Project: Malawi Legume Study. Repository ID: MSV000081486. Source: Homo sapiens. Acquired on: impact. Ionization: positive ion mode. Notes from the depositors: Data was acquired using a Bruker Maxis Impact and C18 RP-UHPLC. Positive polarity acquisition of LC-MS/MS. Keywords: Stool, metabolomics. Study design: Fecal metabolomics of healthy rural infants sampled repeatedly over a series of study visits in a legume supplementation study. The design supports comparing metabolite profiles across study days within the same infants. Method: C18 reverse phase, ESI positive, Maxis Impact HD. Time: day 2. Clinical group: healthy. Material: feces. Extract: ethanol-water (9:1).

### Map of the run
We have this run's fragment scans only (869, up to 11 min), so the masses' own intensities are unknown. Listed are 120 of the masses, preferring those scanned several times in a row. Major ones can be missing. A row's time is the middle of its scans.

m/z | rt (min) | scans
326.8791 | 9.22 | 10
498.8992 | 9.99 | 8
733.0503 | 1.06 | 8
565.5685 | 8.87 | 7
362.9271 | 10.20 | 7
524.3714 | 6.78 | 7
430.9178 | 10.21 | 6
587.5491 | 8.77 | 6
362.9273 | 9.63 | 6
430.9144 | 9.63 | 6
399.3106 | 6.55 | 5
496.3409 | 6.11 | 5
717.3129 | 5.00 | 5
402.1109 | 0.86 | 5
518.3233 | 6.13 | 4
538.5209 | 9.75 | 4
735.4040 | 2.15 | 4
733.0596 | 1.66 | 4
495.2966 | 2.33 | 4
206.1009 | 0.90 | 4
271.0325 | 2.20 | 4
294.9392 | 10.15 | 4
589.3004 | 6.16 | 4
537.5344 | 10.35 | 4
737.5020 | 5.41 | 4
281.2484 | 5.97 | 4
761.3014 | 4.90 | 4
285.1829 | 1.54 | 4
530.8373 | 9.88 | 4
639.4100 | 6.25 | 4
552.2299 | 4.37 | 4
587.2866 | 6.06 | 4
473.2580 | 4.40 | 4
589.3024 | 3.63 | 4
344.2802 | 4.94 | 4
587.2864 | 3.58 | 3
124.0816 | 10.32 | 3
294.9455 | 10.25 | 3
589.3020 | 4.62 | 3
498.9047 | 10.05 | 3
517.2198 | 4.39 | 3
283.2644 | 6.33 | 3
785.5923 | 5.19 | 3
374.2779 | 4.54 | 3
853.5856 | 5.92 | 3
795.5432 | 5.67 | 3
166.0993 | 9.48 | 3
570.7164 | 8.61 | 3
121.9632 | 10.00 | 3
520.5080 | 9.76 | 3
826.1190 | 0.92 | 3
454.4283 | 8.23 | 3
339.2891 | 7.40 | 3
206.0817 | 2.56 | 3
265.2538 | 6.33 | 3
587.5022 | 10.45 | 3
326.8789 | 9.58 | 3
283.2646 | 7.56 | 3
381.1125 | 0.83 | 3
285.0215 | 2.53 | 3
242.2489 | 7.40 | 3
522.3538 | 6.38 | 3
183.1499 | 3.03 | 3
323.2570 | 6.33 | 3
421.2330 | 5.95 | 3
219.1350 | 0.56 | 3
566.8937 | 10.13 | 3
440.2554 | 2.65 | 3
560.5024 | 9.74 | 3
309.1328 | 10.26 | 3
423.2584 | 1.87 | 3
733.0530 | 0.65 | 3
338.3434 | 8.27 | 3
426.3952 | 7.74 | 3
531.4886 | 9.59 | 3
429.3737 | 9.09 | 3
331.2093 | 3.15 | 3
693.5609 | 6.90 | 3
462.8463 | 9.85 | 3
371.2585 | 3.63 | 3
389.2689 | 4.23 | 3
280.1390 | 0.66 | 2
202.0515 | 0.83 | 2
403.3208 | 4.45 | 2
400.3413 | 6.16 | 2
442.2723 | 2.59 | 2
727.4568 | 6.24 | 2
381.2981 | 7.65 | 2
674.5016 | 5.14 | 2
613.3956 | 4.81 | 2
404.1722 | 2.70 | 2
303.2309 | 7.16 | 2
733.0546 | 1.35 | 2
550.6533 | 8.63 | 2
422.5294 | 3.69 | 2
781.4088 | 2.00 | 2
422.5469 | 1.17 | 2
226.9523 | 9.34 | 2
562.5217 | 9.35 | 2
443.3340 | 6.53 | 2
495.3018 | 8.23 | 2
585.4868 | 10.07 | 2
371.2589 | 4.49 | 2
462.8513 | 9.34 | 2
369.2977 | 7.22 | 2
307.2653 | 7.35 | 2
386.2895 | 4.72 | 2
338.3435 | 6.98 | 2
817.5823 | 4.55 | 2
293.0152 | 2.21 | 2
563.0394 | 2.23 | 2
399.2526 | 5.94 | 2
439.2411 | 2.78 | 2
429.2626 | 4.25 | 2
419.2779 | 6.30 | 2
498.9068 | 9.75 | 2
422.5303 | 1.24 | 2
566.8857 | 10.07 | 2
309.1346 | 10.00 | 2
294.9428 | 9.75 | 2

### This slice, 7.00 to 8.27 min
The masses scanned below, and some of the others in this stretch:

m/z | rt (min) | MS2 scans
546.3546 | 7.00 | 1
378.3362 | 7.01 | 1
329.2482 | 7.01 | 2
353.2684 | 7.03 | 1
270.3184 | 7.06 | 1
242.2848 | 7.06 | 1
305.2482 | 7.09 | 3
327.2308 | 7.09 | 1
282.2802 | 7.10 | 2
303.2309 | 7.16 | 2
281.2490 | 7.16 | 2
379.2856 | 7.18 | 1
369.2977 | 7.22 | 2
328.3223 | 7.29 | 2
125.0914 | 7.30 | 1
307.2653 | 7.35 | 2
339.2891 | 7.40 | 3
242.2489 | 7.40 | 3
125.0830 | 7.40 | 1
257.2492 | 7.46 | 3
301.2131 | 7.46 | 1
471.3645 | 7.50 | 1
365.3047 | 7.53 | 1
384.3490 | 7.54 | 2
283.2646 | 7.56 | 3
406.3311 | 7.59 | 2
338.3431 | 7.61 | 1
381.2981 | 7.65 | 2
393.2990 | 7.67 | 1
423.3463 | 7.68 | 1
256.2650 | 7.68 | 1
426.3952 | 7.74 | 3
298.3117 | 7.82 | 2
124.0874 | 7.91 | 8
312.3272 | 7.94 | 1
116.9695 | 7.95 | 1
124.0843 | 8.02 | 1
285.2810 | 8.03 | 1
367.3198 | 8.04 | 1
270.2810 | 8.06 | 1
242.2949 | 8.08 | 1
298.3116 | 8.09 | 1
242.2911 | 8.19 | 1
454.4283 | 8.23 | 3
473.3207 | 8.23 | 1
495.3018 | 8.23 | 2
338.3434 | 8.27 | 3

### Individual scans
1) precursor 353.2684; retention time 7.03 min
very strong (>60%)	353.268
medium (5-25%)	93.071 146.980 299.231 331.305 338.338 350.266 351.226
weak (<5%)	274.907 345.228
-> Ion formula probably C21H37O4+. This scan alone may not settle the call.

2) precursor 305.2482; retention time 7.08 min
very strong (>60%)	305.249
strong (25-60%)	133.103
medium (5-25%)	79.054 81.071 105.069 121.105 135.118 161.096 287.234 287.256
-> The ion is C20H33O2+. This scan alone may not settle the call.

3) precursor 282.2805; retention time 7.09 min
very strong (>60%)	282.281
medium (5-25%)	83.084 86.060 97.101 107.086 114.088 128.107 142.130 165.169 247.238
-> C18H36NO+; most likely C18H35NO as [M+H]+. No structure assigned.

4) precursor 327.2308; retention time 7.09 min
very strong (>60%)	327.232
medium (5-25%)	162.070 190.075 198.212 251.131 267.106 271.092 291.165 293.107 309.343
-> Ion formula probably C22H31O2+. This scan alone may not settle the call.

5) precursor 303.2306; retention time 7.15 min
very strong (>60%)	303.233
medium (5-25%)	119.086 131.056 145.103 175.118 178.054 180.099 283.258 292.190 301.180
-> Ion formula probably C20H31O2+. This scan alone may not settle the call.

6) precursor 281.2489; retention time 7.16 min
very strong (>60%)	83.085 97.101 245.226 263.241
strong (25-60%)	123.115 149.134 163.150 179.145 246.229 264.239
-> The ion is C18H33O2+. This scan alone may not settle the call.

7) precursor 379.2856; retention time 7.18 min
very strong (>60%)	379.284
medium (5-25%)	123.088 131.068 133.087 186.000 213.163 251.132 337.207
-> The ion is C21H40NaO4+. This ion alone may not settle the call.

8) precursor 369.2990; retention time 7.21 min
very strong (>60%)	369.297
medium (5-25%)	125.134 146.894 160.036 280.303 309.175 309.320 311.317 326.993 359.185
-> Ion formula probably C22H41O4+. This scan alone may not settle the call.

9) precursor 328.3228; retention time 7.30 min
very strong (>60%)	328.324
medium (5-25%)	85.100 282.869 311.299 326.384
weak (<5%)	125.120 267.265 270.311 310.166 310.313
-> C20H42NO2+; most likely C20H41NO2 as [M+H]+. No structure assigned.

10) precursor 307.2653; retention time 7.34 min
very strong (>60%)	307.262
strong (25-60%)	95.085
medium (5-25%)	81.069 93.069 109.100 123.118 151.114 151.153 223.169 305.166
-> Ion formula probably C20H35O2+.

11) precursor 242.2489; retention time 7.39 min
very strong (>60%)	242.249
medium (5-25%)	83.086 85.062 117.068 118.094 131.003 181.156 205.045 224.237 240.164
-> Ion formula probably C15H32NO+. This scan alone may not settle the call.

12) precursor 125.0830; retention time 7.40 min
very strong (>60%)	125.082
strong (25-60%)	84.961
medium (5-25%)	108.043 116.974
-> Ion formula probably C5H9N4+. This scan alone may not settle the call.

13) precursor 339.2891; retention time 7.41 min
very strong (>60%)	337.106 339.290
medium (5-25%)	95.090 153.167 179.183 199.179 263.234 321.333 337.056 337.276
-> Ion formula probably C21H39O3+. This scan alone may not settle the call.

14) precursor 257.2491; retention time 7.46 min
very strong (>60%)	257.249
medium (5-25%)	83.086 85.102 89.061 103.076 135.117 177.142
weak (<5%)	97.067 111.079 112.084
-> Ion formula probably C16H33O2+.

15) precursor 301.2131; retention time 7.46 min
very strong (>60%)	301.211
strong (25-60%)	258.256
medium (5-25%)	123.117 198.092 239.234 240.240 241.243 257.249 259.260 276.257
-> Fragments with one fitting formula: 123.117 C9H15+. Formula: undetermined. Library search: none.

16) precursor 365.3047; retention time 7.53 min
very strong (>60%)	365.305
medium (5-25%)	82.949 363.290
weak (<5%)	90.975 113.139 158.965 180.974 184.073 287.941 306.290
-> Ion formula probably C23H41O3+. This scan alone may not settle the call.

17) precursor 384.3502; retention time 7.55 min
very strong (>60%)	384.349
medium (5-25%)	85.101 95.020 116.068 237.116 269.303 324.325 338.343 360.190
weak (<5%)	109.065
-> The ion is C23H46NO3+. This scan alone may not settle the call.

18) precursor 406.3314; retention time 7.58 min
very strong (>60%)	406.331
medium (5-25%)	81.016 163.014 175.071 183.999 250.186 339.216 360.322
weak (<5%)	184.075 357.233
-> The ion is C25H44NO3+. This scan alone may not settle the call.

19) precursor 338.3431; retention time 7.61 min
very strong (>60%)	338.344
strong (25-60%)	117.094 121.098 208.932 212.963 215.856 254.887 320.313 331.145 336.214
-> Ion formula probably C22H44NO+. This scan alone may not settle the call.

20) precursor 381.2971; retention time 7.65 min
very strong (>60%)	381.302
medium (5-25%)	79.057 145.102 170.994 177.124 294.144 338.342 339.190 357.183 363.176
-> Ion formula probably C23H41O4+. This scan alone may not settle the call.

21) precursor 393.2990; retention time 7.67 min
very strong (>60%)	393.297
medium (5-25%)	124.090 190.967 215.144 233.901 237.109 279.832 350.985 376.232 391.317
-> Ion formula probably C24H41O4+. This scan alone may not settle the call.

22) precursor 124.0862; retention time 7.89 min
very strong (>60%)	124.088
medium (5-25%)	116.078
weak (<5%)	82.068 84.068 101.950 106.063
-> Ion formula probably C6H10N3+. This scan alone may not settle the call.

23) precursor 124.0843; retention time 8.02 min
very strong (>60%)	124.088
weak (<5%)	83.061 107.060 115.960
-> Ion formula probably C6H10N3+. (p = 0.81).
Assigned peaks: 83.061: C4H7N2+ (C2H3N lost); 107.060: C6H7N2+ (NH3 lost); 124.088: C6H10N3+ (precursor)

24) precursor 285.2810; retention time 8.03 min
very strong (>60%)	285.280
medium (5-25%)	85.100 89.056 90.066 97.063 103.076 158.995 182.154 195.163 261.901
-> The ion is C18H37O2+. This scan alone may not settle the call.

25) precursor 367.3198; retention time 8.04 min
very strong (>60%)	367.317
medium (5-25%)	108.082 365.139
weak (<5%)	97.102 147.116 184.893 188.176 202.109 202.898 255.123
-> Ion formula probably C21H44NaO3+. This scan alone may not settle the call.

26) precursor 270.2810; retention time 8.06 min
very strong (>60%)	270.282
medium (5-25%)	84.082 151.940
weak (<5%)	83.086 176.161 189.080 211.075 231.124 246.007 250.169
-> Ion formula probably C17H36NO+. This scan alone may not settle the call.

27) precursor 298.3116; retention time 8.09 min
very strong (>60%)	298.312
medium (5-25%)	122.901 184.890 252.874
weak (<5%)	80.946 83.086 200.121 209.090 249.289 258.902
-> Ion formula probably C19H40NO+.

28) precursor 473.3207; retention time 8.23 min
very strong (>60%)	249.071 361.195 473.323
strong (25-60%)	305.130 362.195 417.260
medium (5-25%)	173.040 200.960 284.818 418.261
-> Losses from the precursor: C4H8 to 417.260. Candidate ion formulas, none certain: C28H45N2O2S+ 0.10. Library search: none.

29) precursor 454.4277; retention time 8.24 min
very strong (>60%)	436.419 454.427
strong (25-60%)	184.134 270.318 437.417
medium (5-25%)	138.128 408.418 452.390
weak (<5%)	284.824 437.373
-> The ion is C28H56NO3+. This scan alone may not settle the call.

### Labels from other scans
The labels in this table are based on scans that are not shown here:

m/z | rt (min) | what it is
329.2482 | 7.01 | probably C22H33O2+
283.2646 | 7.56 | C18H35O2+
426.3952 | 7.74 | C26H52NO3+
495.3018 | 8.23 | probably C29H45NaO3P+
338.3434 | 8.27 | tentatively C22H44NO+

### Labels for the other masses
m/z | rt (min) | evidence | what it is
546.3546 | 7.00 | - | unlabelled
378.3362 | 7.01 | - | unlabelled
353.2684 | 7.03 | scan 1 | tentatively C21H37O4+
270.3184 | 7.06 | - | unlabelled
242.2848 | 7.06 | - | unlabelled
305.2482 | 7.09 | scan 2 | probably C20H33O2+
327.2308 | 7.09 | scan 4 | tentatively C22H31O2+
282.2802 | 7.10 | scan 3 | probably C18H35NO [M+H]+
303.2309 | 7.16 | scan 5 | tentatively C20H31O2+
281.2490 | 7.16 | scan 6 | probably C18H33O2+
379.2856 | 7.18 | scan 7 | probably C21H40NaO4+
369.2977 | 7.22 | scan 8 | tentatively C22H41O4+
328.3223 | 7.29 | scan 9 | probably C20H41NO2 [M+H]+
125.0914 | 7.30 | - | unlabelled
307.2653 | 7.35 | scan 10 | tentatively C20H35O2+
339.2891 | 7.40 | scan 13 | tentatively C21H39O3+
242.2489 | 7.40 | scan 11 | tentatively C15H32NO+
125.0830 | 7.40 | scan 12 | tentatively C5H9N4+
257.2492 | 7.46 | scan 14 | tentatively C16H33O2+
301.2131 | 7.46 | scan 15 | unlabelled
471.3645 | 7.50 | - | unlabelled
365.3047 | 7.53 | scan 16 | tentatively C23H41O3+
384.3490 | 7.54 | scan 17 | probably C23H46NO3+
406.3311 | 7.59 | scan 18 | probably C25H44NO3+
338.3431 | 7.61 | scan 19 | tentatively C22H44NO+
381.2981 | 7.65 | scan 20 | tentatively C23H41O4+
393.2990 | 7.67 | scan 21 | tentatively C24H41O4+
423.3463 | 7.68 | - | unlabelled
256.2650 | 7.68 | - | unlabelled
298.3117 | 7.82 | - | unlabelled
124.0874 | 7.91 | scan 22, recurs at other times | tentatively C6H10N3+ (perhaps background, or a peak's tail)
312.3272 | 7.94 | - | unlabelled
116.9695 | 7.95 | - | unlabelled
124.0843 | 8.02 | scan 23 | tentatively C6H10N3+
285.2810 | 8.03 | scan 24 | probably C18H37O2+
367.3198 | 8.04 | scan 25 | tentatively C21H44NaO3+
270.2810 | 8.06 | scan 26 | tentatively C17H36NO+
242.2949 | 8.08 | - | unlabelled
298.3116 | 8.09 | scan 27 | tentatively C19H40NO+
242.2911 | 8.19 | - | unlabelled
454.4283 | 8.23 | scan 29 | probably C28H56NO3+
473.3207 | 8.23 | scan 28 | unlabelled